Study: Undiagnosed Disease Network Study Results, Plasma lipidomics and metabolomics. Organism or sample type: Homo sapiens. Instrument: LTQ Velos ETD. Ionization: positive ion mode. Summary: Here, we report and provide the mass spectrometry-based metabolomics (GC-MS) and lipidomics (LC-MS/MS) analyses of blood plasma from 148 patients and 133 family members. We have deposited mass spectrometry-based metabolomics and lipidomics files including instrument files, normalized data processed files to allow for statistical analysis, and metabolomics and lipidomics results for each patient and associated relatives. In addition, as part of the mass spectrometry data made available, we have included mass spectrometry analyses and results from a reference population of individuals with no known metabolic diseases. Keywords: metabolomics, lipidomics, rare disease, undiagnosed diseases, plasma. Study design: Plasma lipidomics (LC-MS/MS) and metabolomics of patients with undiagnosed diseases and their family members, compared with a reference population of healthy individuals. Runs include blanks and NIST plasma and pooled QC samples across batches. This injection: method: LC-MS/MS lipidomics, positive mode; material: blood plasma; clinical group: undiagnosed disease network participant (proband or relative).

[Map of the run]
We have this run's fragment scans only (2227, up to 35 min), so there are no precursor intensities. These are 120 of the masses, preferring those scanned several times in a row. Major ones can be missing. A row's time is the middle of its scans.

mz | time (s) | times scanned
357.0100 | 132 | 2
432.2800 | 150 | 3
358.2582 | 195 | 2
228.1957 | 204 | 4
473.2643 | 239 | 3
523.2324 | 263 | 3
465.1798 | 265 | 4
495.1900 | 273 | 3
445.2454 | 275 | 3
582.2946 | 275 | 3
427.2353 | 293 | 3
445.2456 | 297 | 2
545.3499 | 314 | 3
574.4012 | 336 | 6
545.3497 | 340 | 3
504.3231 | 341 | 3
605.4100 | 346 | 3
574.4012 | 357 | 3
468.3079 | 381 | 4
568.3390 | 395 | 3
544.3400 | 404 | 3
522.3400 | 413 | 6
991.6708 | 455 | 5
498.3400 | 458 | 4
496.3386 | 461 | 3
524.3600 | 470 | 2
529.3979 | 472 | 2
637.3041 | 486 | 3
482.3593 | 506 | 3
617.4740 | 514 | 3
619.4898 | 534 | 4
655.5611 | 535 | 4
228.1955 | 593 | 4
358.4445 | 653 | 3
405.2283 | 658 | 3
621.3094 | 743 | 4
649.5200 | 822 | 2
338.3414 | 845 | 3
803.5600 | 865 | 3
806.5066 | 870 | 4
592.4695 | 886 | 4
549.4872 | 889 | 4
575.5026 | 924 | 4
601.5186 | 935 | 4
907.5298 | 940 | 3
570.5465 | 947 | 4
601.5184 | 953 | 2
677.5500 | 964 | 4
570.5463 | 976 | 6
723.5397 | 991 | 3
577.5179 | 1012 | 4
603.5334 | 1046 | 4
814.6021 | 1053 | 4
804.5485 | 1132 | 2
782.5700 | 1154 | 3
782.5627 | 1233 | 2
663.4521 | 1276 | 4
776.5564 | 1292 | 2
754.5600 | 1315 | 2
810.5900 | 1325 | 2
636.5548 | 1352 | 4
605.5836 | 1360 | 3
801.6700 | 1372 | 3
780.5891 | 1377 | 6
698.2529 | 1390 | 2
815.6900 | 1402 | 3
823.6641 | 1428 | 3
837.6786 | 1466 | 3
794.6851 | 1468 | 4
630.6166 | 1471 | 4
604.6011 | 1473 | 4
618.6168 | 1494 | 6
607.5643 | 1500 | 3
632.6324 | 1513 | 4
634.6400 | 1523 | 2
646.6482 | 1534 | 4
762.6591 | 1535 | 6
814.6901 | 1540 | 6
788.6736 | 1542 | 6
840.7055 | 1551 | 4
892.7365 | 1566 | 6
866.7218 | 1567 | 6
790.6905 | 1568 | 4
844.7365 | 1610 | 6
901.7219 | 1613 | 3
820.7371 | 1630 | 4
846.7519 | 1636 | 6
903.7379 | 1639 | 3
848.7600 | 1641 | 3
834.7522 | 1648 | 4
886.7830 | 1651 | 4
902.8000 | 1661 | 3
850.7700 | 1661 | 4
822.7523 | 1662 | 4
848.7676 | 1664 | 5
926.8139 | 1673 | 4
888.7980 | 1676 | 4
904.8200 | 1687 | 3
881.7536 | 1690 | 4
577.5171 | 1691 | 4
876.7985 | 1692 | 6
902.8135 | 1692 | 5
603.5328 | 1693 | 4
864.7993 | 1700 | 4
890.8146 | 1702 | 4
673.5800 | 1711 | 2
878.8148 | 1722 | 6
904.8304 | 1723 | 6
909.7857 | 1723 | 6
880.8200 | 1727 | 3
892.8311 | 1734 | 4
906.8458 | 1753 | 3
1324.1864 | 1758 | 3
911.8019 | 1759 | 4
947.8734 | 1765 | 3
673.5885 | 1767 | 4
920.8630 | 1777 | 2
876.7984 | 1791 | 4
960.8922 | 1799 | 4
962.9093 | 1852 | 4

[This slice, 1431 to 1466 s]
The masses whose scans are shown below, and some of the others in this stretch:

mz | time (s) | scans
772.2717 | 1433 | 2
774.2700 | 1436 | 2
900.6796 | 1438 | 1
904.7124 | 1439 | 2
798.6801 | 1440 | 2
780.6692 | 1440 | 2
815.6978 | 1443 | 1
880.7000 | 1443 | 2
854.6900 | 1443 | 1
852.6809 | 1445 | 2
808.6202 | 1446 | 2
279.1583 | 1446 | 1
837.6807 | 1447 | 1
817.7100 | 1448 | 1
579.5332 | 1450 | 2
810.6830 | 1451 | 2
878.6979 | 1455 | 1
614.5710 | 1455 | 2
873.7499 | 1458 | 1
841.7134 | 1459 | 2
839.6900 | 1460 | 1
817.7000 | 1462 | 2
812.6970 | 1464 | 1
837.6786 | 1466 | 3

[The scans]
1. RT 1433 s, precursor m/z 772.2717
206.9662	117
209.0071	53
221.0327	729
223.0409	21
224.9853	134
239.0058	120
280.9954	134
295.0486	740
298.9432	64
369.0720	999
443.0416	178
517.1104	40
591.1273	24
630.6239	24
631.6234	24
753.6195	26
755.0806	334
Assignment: Likely siloxane background ion. A better scan would help confirm this. (p = 0.93)

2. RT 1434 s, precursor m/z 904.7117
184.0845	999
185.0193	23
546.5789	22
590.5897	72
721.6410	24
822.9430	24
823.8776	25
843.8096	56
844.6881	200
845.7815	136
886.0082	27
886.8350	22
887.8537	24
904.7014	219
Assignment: Ion formula probably C54H99NO7P+. A better scan would help confirm this.

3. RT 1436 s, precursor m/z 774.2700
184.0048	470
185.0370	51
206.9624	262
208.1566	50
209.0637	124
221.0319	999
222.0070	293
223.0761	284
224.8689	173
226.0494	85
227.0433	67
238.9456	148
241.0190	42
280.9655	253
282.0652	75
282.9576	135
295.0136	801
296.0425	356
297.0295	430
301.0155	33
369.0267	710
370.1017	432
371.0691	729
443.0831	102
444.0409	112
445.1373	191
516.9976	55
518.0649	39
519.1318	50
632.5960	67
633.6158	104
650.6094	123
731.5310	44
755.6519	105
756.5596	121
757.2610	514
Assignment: Likely siloxane background ion. A better scan would help confirm this. (p = 0.93)

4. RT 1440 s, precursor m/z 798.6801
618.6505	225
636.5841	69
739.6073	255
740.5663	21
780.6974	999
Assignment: Ion formula probably C47H92NO8+. A better scan would help confirm this. Some main peaks are unassigned, so the spectrum may be mixed.

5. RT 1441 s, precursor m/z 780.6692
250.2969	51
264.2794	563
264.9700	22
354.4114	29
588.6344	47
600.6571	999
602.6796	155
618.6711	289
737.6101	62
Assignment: Ion formula C47H90NO7+; adduct and structure open. A better scan would help confirm this.

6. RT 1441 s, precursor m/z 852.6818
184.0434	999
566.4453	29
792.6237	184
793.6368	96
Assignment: Likely the lipid PC O-42:4 (C50H94NO7P, [M+H]+). A better scan would help confirm this. (p = 0.75).
Annotated peaks: 792.6237: C47H87NO6P+ loss of C3H8O

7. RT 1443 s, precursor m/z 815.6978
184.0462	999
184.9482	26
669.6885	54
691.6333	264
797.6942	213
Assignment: Ion formula probably C47H96N2O6P+.

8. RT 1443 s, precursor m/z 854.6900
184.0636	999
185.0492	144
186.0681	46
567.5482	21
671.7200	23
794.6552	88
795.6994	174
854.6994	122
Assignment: Ion formula probably C50H95NO7P+. What was isolated is the M+2 isotope of that ion.

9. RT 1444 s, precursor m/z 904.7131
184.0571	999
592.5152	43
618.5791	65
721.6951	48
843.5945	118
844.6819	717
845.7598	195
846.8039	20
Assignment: Ion formula probably C54H99NO7P+. A better scan would help confirm this. Some main peaks are unassigned, so the spectrum may be mixed.

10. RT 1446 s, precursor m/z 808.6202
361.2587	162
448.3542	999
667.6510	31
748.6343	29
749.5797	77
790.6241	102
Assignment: Ion formula C47H87NO7P+; adduct and structure open. A better scan would help confirm this. (p = 0.97).
Annotated peaks: 448.3542: C24H51NO4P+

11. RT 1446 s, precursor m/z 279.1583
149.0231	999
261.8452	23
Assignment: Likely formula C16H22O4 ([M+H]+, ion C16H23O4+). (p = 0.82).
Ranked candidates for C16H22O4 [M+H]+: Diisobutyl phthalate, CC(C)COC(=O)c1ccccc1C(=O)OCC(C)C: 29%; Dibutyl phthalate, CCCCOC(=O)c1ccccc1C(=O)OCCCC: 7%; Octyl hydrogen phthalate, CCCCCCCCOC(=O)c1ccccc1C(=O)O: 7%; 2-Methyl butyl propyl phthalate, CCCOC(=O)c1ccccc1C(=O)OCC(C)CC: 3%; something else: 54%
Annotated peaks: 149.0231: C8H5O3+

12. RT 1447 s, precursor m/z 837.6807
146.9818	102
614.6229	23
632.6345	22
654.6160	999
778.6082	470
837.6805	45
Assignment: Likely the lipid SM 42:1;O2 (C47H95N2O6P, [M+Na]+). (p = 0.83).
Annotated peaks: 146.9818: C2H5NaO4P+; 778.6082: C44H86NNaO6P+ loss of C3H9N; 837.6805: C47H95N2NaO6P+ precursor

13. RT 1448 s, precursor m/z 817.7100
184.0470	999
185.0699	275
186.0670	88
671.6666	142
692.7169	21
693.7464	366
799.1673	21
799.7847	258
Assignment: Ion formula probably C47H98N2O6P+. A better scan would help confirm this.

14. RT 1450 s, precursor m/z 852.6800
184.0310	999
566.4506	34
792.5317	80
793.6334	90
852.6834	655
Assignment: Tentatively the lipid PC O-42:4 (C50H94NO7P, [M+H]+). A better scan would help confirm this. (p = 0.65)

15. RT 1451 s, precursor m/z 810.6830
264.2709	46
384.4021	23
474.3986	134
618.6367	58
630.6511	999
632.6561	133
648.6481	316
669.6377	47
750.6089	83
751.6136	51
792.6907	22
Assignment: Ion formula C48H92NO8+; adduct and structure open. A better scan would help confirm this.

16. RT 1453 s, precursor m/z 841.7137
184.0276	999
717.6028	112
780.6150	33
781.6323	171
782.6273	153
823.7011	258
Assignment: Likely the lipid SM 44:2;O2 (C49H97N2O6P, [M+H]+). A better scan would help confirm this. (p = 0.80).
Annotated peaks: 184.0276: C8H9O3P+•; 781.6323: C46H88NO6P+•; 823.7011: C49H96N2O5P+ loss of H2O

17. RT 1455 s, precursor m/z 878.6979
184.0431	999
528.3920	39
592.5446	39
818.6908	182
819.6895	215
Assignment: Ion formula probably C52H97NO7P+. A better scan would help confirm this. (p = 0.77).
Annotated peaks: 818.6908: C51H95O5P+•

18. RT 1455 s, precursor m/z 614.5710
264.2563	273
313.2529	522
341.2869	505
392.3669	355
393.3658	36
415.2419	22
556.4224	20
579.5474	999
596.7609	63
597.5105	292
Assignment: Ion formula C37H76NO5+; adduct and structure open. A better scan would help confirm this.

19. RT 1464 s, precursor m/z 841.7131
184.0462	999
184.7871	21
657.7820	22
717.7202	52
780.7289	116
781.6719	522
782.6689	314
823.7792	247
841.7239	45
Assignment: Ion formula probably C49H98N2O6P+. A better scan would help confirm this.

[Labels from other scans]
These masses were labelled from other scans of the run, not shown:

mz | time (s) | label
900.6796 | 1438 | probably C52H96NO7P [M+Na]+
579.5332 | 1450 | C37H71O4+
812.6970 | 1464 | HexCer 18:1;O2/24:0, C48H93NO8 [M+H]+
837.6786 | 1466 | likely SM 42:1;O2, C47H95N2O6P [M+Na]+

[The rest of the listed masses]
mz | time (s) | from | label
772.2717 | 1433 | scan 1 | probably a siloxane background ion
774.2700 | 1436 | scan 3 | probably a siloxane background ion
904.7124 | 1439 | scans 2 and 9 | tentatively C54H99NO7P+
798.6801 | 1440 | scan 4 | tentatively C47H92NO8+ (the spectrum may be mixed)
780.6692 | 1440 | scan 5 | probably C47H90NO7+
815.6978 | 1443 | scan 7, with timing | probably [M+H]+ of the molecule that gives 837.6807 (likely SM 42:1;O2)
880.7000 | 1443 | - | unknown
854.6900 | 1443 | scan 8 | perhaps an isotope peak of C50H95NO7P+
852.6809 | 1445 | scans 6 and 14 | likely PC O-42:4, C50H94NO7P [M+H]+
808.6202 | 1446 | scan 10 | probably C47H87NO7P+
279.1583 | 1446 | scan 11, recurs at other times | probably C16H22O4 [M+H]+ (perhaps background, or a peak's tail)
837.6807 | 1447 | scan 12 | likely SM 42:1;O2, C47H95N2O6P [M+Na]+
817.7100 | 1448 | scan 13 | tentatively C47H98N2O6P+
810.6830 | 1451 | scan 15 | probably C48H92NO8+
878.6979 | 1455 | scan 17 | tentatively C52H97NO7P+
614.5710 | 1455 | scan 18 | probably C37H76NO5+
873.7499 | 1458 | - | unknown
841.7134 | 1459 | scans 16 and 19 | likely SM 44:2;O2, C49H97N2O6P [M+H]+
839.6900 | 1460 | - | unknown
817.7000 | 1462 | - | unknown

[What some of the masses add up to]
- At 1447 s, 2 masses probably come from one molecule, likely SM 42:1;O2 (C47H95N2O6P): 837.6807 [M+Na]+ and 815.6978 [M+H]+.